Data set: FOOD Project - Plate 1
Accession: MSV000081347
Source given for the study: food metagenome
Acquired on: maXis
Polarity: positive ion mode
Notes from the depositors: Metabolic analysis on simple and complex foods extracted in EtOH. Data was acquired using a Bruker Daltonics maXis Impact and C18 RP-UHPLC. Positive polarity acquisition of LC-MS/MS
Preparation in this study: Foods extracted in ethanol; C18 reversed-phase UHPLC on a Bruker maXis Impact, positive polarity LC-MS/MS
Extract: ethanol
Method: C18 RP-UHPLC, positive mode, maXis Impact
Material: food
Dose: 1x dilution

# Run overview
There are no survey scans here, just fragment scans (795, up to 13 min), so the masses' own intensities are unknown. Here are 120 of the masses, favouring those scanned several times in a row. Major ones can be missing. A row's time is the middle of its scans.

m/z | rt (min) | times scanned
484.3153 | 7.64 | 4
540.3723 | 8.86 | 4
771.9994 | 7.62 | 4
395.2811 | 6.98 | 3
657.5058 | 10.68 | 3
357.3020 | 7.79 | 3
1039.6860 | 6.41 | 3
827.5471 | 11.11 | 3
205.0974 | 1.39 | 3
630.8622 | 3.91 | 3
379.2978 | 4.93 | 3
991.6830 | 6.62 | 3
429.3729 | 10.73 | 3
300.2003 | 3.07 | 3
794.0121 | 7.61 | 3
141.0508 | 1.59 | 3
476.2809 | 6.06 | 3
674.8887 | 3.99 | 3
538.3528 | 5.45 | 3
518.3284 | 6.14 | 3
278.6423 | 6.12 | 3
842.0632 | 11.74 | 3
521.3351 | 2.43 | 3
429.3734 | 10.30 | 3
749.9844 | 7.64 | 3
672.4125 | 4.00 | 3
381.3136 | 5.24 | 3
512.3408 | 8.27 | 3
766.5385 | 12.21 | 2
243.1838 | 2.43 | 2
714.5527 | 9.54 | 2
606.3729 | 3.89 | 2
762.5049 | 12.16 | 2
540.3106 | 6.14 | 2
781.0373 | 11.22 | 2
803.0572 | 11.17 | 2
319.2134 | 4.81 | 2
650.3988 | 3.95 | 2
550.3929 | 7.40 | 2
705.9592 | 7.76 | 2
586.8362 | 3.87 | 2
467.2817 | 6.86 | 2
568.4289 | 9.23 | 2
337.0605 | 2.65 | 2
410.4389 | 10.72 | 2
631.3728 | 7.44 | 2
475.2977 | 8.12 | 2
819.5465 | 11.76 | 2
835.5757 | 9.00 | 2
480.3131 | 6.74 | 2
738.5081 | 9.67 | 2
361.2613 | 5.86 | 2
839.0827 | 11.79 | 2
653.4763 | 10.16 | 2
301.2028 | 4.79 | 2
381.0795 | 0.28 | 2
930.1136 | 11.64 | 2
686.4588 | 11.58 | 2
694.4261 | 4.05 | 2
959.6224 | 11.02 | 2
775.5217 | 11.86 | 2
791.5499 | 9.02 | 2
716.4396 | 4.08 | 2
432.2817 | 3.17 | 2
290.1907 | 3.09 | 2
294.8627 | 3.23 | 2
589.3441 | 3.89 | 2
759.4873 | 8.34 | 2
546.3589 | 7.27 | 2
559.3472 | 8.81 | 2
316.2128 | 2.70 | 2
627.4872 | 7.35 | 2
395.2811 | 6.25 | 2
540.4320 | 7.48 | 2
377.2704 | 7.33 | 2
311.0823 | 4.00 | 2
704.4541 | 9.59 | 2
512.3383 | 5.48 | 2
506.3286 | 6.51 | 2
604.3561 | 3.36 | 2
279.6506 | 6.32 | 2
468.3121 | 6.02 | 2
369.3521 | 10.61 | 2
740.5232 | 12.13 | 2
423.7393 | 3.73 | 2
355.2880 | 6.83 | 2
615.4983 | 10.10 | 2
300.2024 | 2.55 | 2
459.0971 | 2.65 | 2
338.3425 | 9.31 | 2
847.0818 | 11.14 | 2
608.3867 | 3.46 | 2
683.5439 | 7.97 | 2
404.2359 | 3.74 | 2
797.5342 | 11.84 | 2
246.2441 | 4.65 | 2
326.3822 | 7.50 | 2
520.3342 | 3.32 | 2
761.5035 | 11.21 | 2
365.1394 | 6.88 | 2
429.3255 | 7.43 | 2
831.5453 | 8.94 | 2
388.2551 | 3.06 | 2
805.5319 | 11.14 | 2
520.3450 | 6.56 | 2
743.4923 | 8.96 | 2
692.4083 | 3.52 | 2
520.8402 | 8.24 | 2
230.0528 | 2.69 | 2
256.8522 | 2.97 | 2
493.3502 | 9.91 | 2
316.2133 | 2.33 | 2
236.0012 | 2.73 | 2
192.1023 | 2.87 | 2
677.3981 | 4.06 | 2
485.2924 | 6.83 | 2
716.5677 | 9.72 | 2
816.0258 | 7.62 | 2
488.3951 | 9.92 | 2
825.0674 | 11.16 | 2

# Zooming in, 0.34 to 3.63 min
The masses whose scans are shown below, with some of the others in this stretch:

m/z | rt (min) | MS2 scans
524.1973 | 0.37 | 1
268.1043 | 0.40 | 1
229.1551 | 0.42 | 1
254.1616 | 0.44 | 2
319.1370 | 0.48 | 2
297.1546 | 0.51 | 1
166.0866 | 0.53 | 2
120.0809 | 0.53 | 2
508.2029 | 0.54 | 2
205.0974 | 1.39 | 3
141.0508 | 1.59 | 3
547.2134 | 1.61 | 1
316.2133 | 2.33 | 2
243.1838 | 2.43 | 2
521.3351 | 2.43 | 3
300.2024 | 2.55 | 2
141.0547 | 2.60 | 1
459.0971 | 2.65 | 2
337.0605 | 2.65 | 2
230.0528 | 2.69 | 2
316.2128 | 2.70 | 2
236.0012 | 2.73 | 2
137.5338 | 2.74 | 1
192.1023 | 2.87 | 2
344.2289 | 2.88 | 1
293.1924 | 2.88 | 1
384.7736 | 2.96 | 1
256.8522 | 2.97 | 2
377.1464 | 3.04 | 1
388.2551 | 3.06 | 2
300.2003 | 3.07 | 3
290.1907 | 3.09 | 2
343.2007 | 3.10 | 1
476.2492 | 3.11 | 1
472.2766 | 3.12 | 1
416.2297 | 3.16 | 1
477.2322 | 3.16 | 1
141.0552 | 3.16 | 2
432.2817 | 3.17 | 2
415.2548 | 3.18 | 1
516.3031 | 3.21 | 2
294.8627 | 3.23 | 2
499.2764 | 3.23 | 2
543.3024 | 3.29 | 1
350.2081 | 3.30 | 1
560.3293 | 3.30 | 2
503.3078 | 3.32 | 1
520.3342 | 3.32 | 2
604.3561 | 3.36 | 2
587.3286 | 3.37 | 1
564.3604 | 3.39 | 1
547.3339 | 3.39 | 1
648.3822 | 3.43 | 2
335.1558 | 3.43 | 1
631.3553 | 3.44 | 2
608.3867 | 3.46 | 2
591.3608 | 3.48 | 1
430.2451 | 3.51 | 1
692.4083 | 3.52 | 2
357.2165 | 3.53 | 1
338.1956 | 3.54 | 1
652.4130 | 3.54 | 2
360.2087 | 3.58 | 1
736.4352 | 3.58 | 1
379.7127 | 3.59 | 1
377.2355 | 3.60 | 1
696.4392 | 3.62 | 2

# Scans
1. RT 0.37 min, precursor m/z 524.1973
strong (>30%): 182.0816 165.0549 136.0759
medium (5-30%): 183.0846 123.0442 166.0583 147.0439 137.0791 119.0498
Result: Ion formula probably C18H26N11O8+. This ion alone may not settle the call.
Peak formulas, by exact mass: 119.0498 = C8H7O+; 123.0442 = C7H7O2+; 136.0759 = C8H10NO+; 147.0439 = C9H7O2+; 165.0549 = C9H9O3+; 182.0816 = C9H12NO3+

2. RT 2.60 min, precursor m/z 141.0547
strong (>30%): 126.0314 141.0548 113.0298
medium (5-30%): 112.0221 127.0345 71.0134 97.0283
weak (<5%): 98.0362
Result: [M+H]+ of C7H8O3; a weak lead is Ethyl maltol, CCc1occc(=O)c1O or something close to it.
Chance of each structure for C7H8O3 [M+H]+: Ethyl maltol, CCc1occc(=O)c1O (0.34); 3-Methoxy-2-methyl-4H-pyran-4-one, COc1c(C)occc1=O (0.08); none of these (0.58)
Peak formulas, by exact mass: 71.0134 = C3H3O2+ (loss of C4H6O); 97.0283 = C5H5O2+ (loss of C2H4O); 141.0548 = precursor

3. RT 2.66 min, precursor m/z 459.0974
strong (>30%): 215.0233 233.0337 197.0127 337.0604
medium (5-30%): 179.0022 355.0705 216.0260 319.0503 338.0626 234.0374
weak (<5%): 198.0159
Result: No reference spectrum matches. Tentative formulas, best first: C19H23O11S+ 0.22.

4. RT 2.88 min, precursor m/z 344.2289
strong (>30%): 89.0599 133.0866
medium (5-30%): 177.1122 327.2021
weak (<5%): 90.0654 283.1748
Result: [M+NH4]+ of C14H30O8: heptaethylene glycol, OCCOCCOCCOCCOCCOCCOCCO. Likely class: Organooxygen compounds.
Chance of each structure for C14H30O8 [M+NH4]+: heptaethylene glycol, OCCOCCOCCOCCOCCOCCOCCO (0.96); none of these (0.04)
Peak formulas, by exact mass: 89.0599 = C4H9O2+; 133.0866 = C6H13O3+; 177.1122 = C8H17O4+; 283.1748 = C12H27O7+ (loss of C2H7NO); 327.2021 = C14H31O8+ (loss of NH3)

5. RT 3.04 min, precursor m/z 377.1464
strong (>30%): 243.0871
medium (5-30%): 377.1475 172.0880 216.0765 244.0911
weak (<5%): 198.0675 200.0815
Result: [M+H]+, C17H20N4O6, Cc1cc2nc3c(=O)[nH]c(=O)nc-3n(CC(O)C(O)C(O)CO)c2cc1C, Riboflavin [level 2].
Peak formulas, by exact mass: 172.0880 = C10H10N3+; 198.0675 = C11H8N3O+; 200.0815 = C11H10N3O+; 377.1475 = precursor

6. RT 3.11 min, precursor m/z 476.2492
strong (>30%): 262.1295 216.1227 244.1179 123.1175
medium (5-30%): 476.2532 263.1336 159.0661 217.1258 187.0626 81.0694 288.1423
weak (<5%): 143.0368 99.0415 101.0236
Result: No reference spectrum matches. Tentative formulas, best first: C26H38NO5S+ 0.24. Fragments with one fitting formula: 123.1175 C9H15+.

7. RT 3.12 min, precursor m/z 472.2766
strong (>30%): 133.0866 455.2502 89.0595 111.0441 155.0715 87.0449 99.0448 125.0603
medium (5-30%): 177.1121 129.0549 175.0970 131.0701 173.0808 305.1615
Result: Ion C20H42NO11+, likely [M+NH4]+ of C20H38O11; structure open.
Chance of each structure for C20H38O11 [M+NH4]+: OCCOCCOCCOCCOC1COC2C(OCCOCCOCCO)COC12 (in silico) (0.12); OCCOCCOCCOCCOC=COC=COCCOCCOCCOCCO (in silico) (0.03); none of these (0.85)
Peak formulas, by exact mass: 87.0449 = C4H7O2+; 89.0595 = C4H9O2+; 99.0448 = C5H7O2+; 111.0441 = C6H7O2+; 125.0603 = C7H9O2+; 129.0549 = C6H9O3+; 131.0701 = C6H11O3+; 133.0866 = C6H13O3+; 155.0715 = C8H11O3+; 173.0808 = C8H13O4+; 175.0970 = C8H15O4+; 177.1121 = C8H17O4+; 455.2502 = C20H39O11+ (loss of NH3)

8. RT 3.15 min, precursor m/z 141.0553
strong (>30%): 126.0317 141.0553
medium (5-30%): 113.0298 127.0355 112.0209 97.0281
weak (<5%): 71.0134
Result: [M+H]+ of C7H8O3; a weak lead is Ethyl maltol, CCc1occc(=O)c1O or something close to it. Likely class: Pyrans.
Chance of each structure for C7H8O3 [M+H]+: Ethyl maltol, CCc1occc(=O)c1O (0.34); 3-Methoxy-2-methyl-4H-pyran-4-one, COc1c(C)occc1=O (0.08); none of these (0.58)
Peak formulas, by exact mass: 71.0134 = C3H3O2+ (loss of C4H6O); 97.0281 = C5H5O2+ (loss of C2H4O); 141.0553 = precursor

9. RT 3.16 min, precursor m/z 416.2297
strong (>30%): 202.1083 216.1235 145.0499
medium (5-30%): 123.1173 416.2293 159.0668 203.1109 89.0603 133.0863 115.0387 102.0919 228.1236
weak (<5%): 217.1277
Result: Ion C20H34NO8+, likely [M+H]+ of C20H33NO8; structure open.
Peak formulas, by exact mass: 89.0603 = C4H9O2+; 102.0919 = C5H12NO+; 115.0387 = C5H7O3+; 123.1173 = C9H15+; 133.0863 = C6H13O3+; 145.0499 = C6H9O4+; 159.0668 = C7H11O4+; 202.1083 = C9H16NO4+; 216.1235 = C10H18NO4+; 228.1236 = C11H18NO4+; 416.2293 = precursor

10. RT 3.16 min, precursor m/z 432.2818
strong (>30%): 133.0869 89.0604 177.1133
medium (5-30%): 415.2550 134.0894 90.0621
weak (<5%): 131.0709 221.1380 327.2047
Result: [M+NH4]+ of C18H38O10, probably Nonaethylene glycol, OCCOCCOCCOCCOCCOCCOCCOCCOCCO.
Chance of each structure for C18H38O10 [M+NH4]+: Nonaethylene glycol, OCCOCCOCCOCCOCCOCCOCCOCCOCCO (0.88); none of these (0.12)
Peak formulas, by exact mass: 89.0604 = C4H9O2+; 131.0709 = C6H11O3+; 133.0869 = C6H13O3+; 177.1133 = C8H17O4+; 221.1380 = C10H21O5+; 327.2047 = C14H31O8+; 415.2550 = C18H39O10+ (loss of NH3)

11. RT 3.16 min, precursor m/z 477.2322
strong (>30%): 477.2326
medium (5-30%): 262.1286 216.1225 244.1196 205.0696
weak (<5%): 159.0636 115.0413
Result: Appears at about the same time as scan 7, and together they fit one molecule, C20H38O11, as [M+NH4]+ there and [M+Na]+ here. The ion is then C20H38NaO11+.

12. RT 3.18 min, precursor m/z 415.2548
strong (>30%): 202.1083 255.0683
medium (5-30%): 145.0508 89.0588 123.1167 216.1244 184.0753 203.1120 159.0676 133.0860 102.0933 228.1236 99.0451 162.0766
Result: Appears at about the same time as scan 10, and the two masses fit one molecule, C18H38O10, as [M+NH4]+ there and [M+H]+ here. So this ion is probably C18H39O10+.

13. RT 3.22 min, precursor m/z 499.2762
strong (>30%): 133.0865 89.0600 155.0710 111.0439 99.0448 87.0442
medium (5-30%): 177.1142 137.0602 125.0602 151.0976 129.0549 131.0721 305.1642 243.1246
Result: Ion C22H43O12+, likely [M+H]+ of C22H42O12; structure open.
Chance of each structure for C22H42O12 [M+H]+: OCCOCCOCCOCCOC1COC2C(OCCOCCOCCOCCO)COC12 (0.43); O=C(CCCCC(=O)OCCOCCOCCOCCO)OCCOCCOCCOCCO (0.11); none of these (0.46)
Peak formulas, by exact mass: 87.0442 = C4H7O2+; 89.0600 = C4H9O2+; 99.0448 = C5H7O2+; 111.0439 = C6H7O2+; 125.0602 = C7H9O2+; 129.0549 = C6H9O3+; 131.0721 = C6H11O3+; 133.0865 = C6H13O3+; 137.0602 = C8H9O2+; 151.0976 = C6H15O4+; 155.0710 = C8H11O3+; 177.1142 = C8H17O4+; 243.1246 = C12H19O5+

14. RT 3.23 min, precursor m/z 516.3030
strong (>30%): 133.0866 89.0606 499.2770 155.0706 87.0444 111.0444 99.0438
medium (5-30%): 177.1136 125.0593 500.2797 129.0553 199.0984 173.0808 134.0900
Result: Comes out with scan 13, and the two masses fit one molecule, C22H42O12, as [M+H]+ there and [M+NH4]+ here. So this ion is probably C22H46NO12+.
Chance of each structure for C22H42O12 [M+NH4]+: OCCOCCOCCOCCOC1COC2C(OCCOCCOCCOCCO)COC12 (0.35); O=C(CCCCC(=O)OCCOCCOCCOCCO)OCCOCCOCCOCCO (0.16); none of these (0.49)
Peak formulas, by exact mass: 87.0444 = C4H7O2+; 89.0606 = C4H9O2+; 99.0438 = C5H7O2+; 111.0444 = C6H7O2+; 125.0593 = C7H9O2+; 129.0553 = C6H9O3+; 133.0866 = C6H13O3+; 155.0706 = C8H11O3+; 173.0808 = C8H13O4+; 177.1136 = C8H17O4+; 199.0984 = C10H15O4+; 499.2770 = C22H43O12+ (loss of NH3)

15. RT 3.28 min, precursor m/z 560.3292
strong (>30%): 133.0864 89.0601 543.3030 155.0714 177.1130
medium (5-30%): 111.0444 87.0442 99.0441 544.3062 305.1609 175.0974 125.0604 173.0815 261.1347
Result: Ion C24H50NO13+, likely [M+NH4]+ of C24H46O13; structure open.
Peak formulas, by exact mass: 87.0442 = C4H7O2+; 89.0601 = C4H9O2+; 99.0441 = C5H7O2+; 111.0444 = C6H7O2+; 125.0604 = C7H9O2+; 133.0864 = C6H13O3+; 155.0714 = C8H11O3+; 173.0815 = C8H13O4+; 175.0974 = C8H15O4+; 177.1130 = C8H17O4+; 261.1347 = C12H21O6+; 305.1609 = C14H25O7+; 543.3030 = C24H47O13+ (loss of NH3)

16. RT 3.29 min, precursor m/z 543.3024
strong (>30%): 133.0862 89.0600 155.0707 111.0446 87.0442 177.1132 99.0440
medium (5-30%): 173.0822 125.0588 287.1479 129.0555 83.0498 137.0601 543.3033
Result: Appears at about the same time as scan 15, and the two masses fit one molecule, C24H46O13, as [M+NH4]+ there and [M+H]+ here. So this ion is probably C24H47O13+.
Chance of each structure for C24H46O13 [M+H]+: OCCOCCOCCOCCOCCOC1COC2C(OCCOCCOCCOCCO)COC12 (in silico) (0.09); O=C(O)CCCCC(=O)OCCOCCOCCOCCOCCOCCOCCOCCOCCO (0.04); none of these (0.87)
Peak formulas, by exact mass: 83.0498 = C5H7O+; 87.0442 = C4H7O2+; 89.0600 = C4H9O2+; 99.0440 = C5H7O2+; 111.0446 = C6H7O2+; 125.0588 = C7H9O2+; 129.0555 = C6H9O3+; 133.0862 = C6H13O3+; 137.0601 = C8H9O2+; 155.0707 = C8H11O3+; 173.0822 = C8H13O4+; 177.1132 = C8H17O4+; 287.1479 = C14H23O6+; 543.3033 = precursor

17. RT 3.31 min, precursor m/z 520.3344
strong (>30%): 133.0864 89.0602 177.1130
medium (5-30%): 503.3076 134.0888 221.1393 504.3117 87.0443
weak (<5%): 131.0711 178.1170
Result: [M+NH4]+, C22H46O12, OCCOCCOCCOCCOCCOCCOCCOCCOCCOCCOCCO, undecaethylene glycol [level 2]. (Organooxygen compounds).
Peak formulas, by exact mass: 87.0443 = C4H7O2+; 89.0602 = C4H9O2+; 131.0711 = C6H11O3+; 133.0864 = C6H13O3+; 177.1130 = C8H17O4+; 221.1393 = C10H21O5+; 503.3076 = C22H47O12+ (loss of NH3)

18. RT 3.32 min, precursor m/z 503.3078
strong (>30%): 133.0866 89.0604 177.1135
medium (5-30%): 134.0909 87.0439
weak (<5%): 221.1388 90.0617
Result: Comes out with scan 17, and the two masses fit one molecule, C22H46O12, as [M+NH4]+ there and [M+H]+ here. [M+H]+, C22H46O12, O(CCOCCOCCO)CCOCCOCCOCCOCCOCCOCCOCCO, undecaethylene glycol [level 2]. (Organic oxygen compounds > Organooxygen compounds).
Peak formulas, by exact mass: 87.0439 = C4H7O2+; 89.0604 = C4H9O2+; 133.0866 = C6H13O3+; 177.1135 = C8H17O4+; 221.1388 = C10H21O5+

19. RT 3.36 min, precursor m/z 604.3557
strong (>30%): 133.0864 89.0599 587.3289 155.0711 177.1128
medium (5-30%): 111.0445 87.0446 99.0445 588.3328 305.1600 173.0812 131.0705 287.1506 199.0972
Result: Ion C26H54NO14+, likely [M+NH4]+ of C26H50O14; structure open.
Peak formulas, by exact mass: 87.0446 = C4H7O2+; 89.0599 = C4H9O2+; 99.0445 = C5H7O2+; 111.0445 = C6H7O2+; 131.0705 = C6H11O3+; 133.0864 = C6H13O3+; 155.0711 = C8H11O3+; 173.0812 = C8H13O4+; 177.1128 = C8H17O4+; 199.0972 = C10H15O4+; 287.1506 = C14H23O6+; 305.1600 = C14H25O7+; 587.3289 = C26H51O14+ (loss of NH3)

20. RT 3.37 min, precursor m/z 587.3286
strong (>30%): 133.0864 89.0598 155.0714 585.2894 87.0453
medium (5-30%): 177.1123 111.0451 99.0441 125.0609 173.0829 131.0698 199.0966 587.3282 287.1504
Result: Appears at about the same time as scan 19, and together they fit one molecule, C26H50O14, as [M+NH4]+ there and [M+H]+ here. That would make the ion C26H51O14+.
Chance of each structure for C26H50O14 [M+H]+: OCCOCCOCCOCCOCCOC1COC2C(OCCOCCOCCOCCOCCO)COC12 (in silico) (0.08); O=C(CCCCC(=O)OCCOCCOCCOCCOCCO)OCCOCCOCCOCCOCCO (in silico) (0.05); none of these (0.87)
Peak formulas, by exact mass: 87.0453 = C4H7O2+; 89.0598 = C4H9O2+; 99.0441 = C5H7O2+; 111.0451 = C6H7O2+; 125.0609 = C7H9O2+; 131.0698 = C6H11O3+; 133.0864 = C6H13O3+; 155.0714 = C8H11O3+; 173.0829 = C8H13O4+; 177.1123 = C8H17O4+; 199.0966 = C10H15O4+; 287.1504 = C14H23O6+; 587.3282 = precursor

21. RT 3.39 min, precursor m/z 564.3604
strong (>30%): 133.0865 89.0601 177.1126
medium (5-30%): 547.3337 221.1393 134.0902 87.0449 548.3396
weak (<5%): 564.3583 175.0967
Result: Level 2: dodecaethylene glycol | C24H50O13 | [M+NH4]+ | OCCOCCOCCOCCOCCOCCOCCOCCOCCOCCOCCOCCO.
Peak formulas, by exact mass: 87.0449 = C4H7O2+; 89.0601 = C4H9O2+; 133.0865 = C6H13O3+; 175.0967 = C8H15O4+; 177.1126 = C8H17O4+; 221.1393 = C10H21O5+; 547.3337 = C24H51O13+ (loss of NH3); 564.3583 = precursor

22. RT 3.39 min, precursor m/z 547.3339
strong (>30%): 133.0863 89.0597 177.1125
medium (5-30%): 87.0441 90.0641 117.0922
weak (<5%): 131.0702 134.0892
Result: Elutes with scan 21, and together they fit one molecule, C24H50O13, as [M+NH4]+ there and [M+H]+ here. [M+H]+ of C24H50O13, probably dodecaethylene glycol, OCCOCCOCCOCCOCCOCCOCCOCCOCCOCCOCCOCCO. Likely class: Organooxygen compounds.
Chance of each structure for C24H50O13 [M+H]+: dodecaethylene glycol, OCCOCCOCCOCCOCCOCCOCCOCCOCCOCCOCCOCCO (0.83); none of these (0.17)
Peak formulas, by exact mass: 87.0441 = C4H7O2+; 89.0597 = C4H9O2+; 117.0922 = C6H13O2+; 131.0702 = C6H11O3+; 133.0863 = C6H13O3+; 177.1125 = C8H17O4+

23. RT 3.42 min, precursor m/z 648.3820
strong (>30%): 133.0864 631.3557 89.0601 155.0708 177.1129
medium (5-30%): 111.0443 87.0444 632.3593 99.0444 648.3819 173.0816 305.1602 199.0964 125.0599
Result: Ion C28H58NO15+, likely [M+NH4]+ of C28H54O15; structure open.
Chance of each structure for C28H54O15 [M+NH4]+: OCCOCCOCCOCCOCCOCCOC1COC2C(OCCOCCOCCOCCOCCO)COC12 (in silico) (0.08); O=C(O)CCCCC(=O)OCCOCCOCCOCCOCCOCCOCCOCCOCCOCCOCCO (0.05); none of these (0.87)
Peak formulas, by exact mass: 87.0444 = C4H7O2+; 89.0601 = C4H9O2+; 99.0444 = C5H7O2+; 111.0443 = C6H7O2+; 125.0599 = C7H9O2+; 133.0864 = C6H13O3+; 155.0708 = C8H11O3+; 173.0816 = C8H13O4+; 177.1129 = C8H17O4+; 199.0964 = C10H15O4+; 305.1602 = C14H25O7+; 631.3557 = C28H55O15+ (loss of NH3); 648.3819 = precursor

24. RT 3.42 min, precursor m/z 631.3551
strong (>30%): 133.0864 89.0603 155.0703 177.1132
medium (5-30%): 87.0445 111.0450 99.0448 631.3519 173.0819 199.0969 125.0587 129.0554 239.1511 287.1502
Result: Appears at about the same time as scan 23, and the two masses fit one molecule, C28H54O15, as [M+NH4]+ there and [M+H]+ here. That would make the ion C28H55O15+.
Chance of each structure for C28H54O15 [M+H]+: OCCOCCOCCOCCOCCOCCOC1COC2C(OCCOCCOCCOCCOCCO)COC12 (in silico) (0.05); O=C(O)CCCCC(=O)OCCOCCOCCOCCOCCOCCOCCOCCOCCOCCOCCO (0.04); O=C(CCCCC(=O)OCCOCCOCCOCCOCCOCCO)OCCOCCOCCOCCOCCO (in silico) (0.03); none of these (0.88)
Peak formulas, by exact mass: 87.0445 = C4H7O2+; 89.0603 = C4H9O2+; 99.0448 = C5H7O2+; 111.0450 = C6H7O2+; 125.0587 = C7H9O2+; 129.0554 = C6H9O3+; 133.0864 = C6H13O3+; 155.0703 = C8H11O3+; 173.0819 = C8H13O4+; 177.1132 = C8H17O4+; 199.0969 = C10H15O4+; 239.1511 = C10H23O6+; 287.1502 = C14H23O6+; 631.3519 = precursor

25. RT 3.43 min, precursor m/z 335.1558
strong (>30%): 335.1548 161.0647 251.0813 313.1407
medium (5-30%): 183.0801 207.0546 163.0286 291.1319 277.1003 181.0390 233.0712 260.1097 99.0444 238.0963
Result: Likely metal adduct ion.

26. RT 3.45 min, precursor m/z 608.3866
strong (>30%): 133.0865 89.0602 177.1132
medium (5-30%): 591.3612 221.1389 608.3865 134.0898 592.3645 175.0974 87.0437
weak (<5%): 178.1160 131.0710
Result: Tentative: HO-PEG13-OH (C26H54O14, [M+NH4]+), OCCOCCOCCOCCOCCOCCOCCOCCOCCOCCOCCOCCOCCO, or a close isomer.
Peak formulas, by exact mass: 87.0437 = C4H7O2+; 89.0602 = C4H9O2+; 133.0865 = C6H13O3+; 177.1132 = C8H17O4+; 221.1389 = C10H21O5+; 608.3865 = precursor

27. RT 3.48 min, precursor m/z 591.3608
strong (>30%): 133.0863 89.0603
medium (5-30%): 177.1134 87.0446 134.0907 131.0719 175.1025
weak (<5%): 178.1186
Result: Elutes with scan 26, and together they fit one molecule, C26H54O14, as [M+NH4]+ there and [M+H]+ here. Neutral formula C26H54O14 ([M+H]+); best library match HO-PEG13-OH, SMILES OCCOCCOCCOCCOCCOCCOCCOCCOCCOCCOCCOCCOCCO.
Peak formulas, by exact mass: 87.0446 = C4H7O2+; 89.0603 = C4H9O2+; 131.0719 = C6H11O3+; 133.0863 = C6H13O3+; 177.1134 = C8H17O4+

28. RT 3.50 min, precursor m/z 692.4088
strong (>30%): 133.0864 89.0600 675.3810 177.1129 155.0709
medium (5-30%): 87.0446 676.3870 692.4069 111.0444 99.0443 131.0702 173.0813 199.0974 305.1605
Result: Ion C30H62NO16+, likely [M+NH4]+ of C30H58O16; structure open.
Chance of each structure for C30H58O16 [M+NH4]+: OCCOCCOCCOCCOCCOCCOC1COC2C(OCCOCCOCCOCCOCCOCCO)COC12 (in silico) (0.08); O=C(O)CCCCC(=O)OCCOCCOCCOCCOCCOCCOCCOCCOCCOCCOCCOCCO (0.04); O=C(CCCCC(=O)OCCOCCOCCOCCOCCOCCO)OCCOCCOCCOCCOCCOCCO (in silico) (0.03); none of these (0.85)
Peak formulas, by exact mass: 87.0446 = C4H7O2+; 89.0600 = C4H9O2+; 99.0443 = C5H7O2+; 111.0444 = C6H7O2+; 131.0702 = C6H11O3+; 133.0864 = C6H13O3+; 155.0709 = C8H11O3+; 173.0813 = C8H13O4+; 177.1129 = C8H17O4+; 199.0974 = C10H15O4+; 305.1605 = C14H25O7+; 675.3810 = C30H59O16+ (loss of NH3); 692.4069 = precursor

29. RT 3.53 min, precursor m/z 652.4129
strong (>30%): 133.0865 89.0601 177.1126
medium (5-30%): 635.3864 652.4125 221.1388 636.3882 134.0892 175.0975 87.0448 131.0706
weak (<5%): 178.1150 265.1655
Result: Tentative: HO-PEG14-OH (C28H58O15, [M+NH4]+), OCCOCCOCCOCCOCCOCCOCCOCCOCCOCCOCCOCCOCCOCCO, or a close isomer.
Peak formulas, by exact mass: 87.0448 = C4H7O2+; 89.0601 = C4H9O2+; 131.0706 = C6H11O3+; 133.0865 = C6H13O3+; 175.0975 = C8H15O4+; 177.1126 = C8H17O4+; 221.1388 = C10H21O5+; 635.3864 = C28H59O15+ (loss of NH3); 652.4125 = precursor

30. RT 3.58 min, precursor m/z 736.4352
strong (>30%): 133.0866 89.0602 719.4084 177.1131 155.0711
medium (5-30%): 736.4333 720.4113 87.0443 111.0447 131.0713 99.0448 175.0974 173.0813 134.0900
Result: Ion formula probably C32H66NO17+.
Peak formulas, by exact mass: 87.0443 = C4H7O2+; 89.0602 = C4H9O2+; 99.0448 = C5H7O2+; 111.0447 = C6H7O2+; 131.0713 = C6H11O3+; 133.0866 = C6H13O3+; 155.0711 = C8H11O3+; 173.0813 = C8H13O4+; 175.0974 = C8H15O4+; 177.1131 = C8H17O4+; 719.4084 = C32H63O17+ (loss of NH3); 736.4333 = precursor

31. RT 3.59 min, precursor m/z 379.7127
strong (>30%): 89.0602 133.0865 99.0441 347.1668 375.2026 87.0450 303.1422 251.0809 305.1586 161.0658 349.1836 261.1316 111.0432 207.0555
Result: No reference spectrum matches. No confident formula. Fragments with one fitting formula: 89.0602 C4H9O2+, 87.0450 C4H7O2+.

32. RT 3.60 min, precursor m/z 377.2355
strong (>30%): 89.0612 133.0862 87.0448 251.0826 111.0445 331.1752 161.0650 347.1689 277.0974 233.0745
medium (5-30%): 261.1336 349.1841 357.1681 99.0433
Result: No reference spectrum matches. No confident formula. Fragments with one fitting formula: 89.0612 C4H9O2+, 87.0448 C4H7O2+.

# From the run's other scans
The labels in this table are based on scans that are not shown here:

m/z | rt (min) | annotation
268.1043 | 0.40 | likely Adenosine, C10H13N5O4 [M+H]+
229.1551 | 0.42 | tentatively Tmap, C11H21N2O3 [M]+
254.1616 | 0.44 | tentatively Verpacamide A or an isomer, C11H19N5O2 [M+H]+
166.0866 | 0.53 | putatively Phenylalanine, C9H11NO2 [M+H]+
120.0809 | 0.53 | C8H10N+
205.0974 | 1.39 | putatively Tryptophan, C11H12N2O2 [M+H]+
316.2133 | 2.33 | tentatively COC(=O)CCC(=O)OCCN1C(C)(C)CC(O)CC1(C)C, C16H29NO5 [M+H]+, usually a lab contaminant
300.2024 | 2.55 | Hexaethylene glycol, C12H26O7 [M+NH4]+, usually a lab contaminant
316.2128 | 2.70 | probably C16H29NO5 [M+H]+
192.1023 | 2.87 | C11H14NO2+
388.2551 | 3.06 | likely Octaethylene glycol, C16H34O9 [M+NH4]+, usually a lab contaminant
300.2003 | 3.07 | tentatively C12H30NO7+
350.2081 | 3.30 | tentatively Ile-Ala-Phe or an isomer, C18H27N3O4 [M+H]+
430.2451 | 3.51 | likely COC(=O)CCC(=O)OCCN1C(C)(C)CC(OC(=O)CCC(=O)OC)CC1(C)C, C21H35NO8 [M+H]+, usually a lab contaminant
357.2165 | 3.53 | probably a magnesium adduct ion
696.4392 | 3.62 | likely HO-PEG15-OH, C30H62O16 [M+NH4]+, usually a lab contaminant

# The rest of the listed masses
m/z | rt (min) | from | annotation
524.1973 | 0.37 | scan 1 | tentatively C18H26N11O8+
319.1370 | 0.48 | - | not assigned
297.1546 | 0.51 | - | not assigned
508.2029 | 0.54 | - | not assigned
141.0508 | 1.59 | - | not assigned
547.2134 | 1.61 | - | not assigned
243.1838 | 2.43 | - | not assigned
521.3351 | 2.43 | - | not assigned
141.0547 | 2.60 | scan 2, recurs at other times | tentatively Ethyl maltol or an isomer, C7H8O3 [M+H]+ (perhaps background, or a peak's tail)
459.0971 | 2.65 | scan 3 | not assigned
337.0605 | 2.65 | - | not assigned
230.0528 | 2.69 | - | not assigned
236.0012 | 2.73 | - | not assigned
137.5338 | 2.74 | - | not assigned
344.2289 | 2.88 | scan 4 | heptaethylene glycol, C14H30O8 [M+NH4]+, usually a lab contaminant
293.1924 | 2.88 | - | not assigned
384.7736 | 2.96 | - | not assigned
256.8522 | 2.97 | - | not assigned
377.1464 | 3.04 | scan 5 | putatively Riboflavin, C17H20N4O6 [M+H]+
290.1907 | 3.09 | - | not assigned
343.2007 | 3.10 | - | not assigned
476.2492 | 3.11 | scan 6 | not assigned
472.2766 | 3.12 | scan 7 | probably C20H38O11 [M+NH4]+, in a PEG-type series, so probably a contaminant
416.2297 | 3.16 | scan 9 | probably C20H33NO8 [M+H]+
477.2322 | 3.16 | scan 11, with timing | probably [M+Na]+ of the molecule that gives 472.2766 (C20H38O11), in a PEG-type series, so probably a contaminant
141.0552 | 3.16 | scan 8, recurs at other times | tentatively Ethyl maltol or an isomer, C7H8O3 [M+H]+ (perhaps background, or a peak's tail)
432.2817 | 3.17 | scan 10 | likely Nonaethylene glycol, C18H38O10 [M+NH4]+, usually a lab contaminant
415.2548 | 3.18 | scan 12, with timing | probably [M+H]+ of the molecule that gives 432.2817 (likely Nonaethylene glycol), usually a lab contaminant
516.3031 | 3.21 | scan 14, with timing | probably [M+NH4]+ of the molecule that gives 499.2764 (C22H42O12)
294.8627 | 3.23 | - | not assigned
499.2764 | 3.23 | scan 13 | probably C22H42O12 [M+H]+
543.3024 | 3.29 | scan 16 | probably C24H46O13 [M+H]+
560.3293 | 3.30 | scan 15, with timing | probably [M+NH4]+ of the molecule that gives 543.3024 (C24H46O13)
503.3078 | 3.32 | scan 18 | putatively undecaethylene glycol, C22H46O12 [M+H]+, usually a lab contaminant
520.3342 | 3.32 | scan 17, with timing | probably [M+NH4]+ of the molecule that gives 503.3078 (putatively undecaethylene glycol), usually a lab contaminant
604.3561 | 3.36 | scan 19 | probably C26H50O14 [M+NH4]+, in a PEG-type series, so probably a contaminant
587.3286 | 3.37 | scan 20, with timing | probably [M+H]+ of the molecule that gives 604.3561 (C26H50O14), in a PEG-type series, so probably a contaminant
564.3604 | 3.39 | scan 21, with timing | probably [M+NH4]+ of the molecule that gives 547.3339 (likely dodecaethylene glycol), usually a lab contaminant
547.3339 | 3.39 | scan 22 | likely dodecaethylene glycol, C24H50O13 [M+H]+, usually a lab contaminant
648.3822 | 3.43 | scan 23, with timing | probably [M+NH4]+ of the molecule that gives 631.3553 (C28H54O15)
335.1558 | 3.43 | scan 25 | probably a metal adduct ion
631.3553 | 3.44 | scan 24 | probably C28H54O15 [M+H]+
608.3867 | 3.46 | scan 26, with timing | probably [M+NH4]+ of the molecule that gives 591.3608 (putatively HO-PEG13-OH), usually a lab contaminant
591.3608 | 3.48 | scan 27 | putatively HO-PEG13-OH, C26H54O14 [M+H]+, usually a lab contaminant
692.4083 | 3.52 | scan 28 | probably C30H58O16 [M+NH4]+, in a PEG-type series, so probably a contaminant
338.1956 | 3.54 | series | likely a PEG-type polymer or detergent, in a series with steps of C2H4O
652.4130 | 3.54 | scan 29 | tentatively HO-PEG14-OH or an isomer, C28H58O15 [M+NH4]+, usually a lab contaminant
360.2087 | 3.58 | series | likely a PEG-type polymer or detergent, in a series with steps of C2H4O
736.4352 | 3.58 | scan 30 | tentatively C32H66NO17+, in a PEG-type series, so probably a contaminant
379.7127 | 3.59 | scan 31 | not assigned
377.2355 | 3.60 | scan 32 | not assigned

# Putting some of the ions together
- At 3.12 min, 2 masses probably come from one molecule, C20H38O11, in a PEG-type series, so probably a contaminant: 472.2766 [M+NH4]+ and 477.2322 [M+Na]+.
- At 3.17 min, 2 masses probably come from one molecule, likely Nonaethylene glycol (C18H38O10), usually a lab contaminant: 432.2817 [M+NH4]+ and 415.2548 [M+H]+.
- At 3.23 min, 2 masses probably come from one molecule, C22H42O12: 499.2764 [M+H]+ and 516.3031 [M+NH4]+.
- At 3.29 min, 2 masses probably come from one molecule, C24H46O13: 543.3024 [M+H]+ and 560.3293 [M+NH4]+.
- At 3.32 min, 2 masses probably come from one molecule, putatively undecaethylene glycol (C22H46O12), usually a lab contaminant: 503.3078 [M+H]+ and 520.3342 [M+NH4]+.
- At 3.36 min, 2 masses probably come from one molecule, C26H50O14, in a PEG-type series, so probably a contaminant: 604.3561 [M+NH4]+ and 587.3286 [M+H]+.
- At 3.39 min, 2 masses probably come from one molecule, likely dodecaethylene glycol (C24H50O13), usually a lab contaminant: 547.3339 [M+H]+ and 564.3604 [M+NH4]+.
- At 3.44 min, 2 masses probably come from one molecule, C28H54O15: 631.3553 [M+H]+ and 648.3822 [M+NH4]+.
- At 3.48 min, 2 masses probably come from one molecule, putatively HO-PEG13-OH (C26H54O14), usually a lab contaminant: 591.3608 [M+H]+ and 608.3867 [M+NH4]+.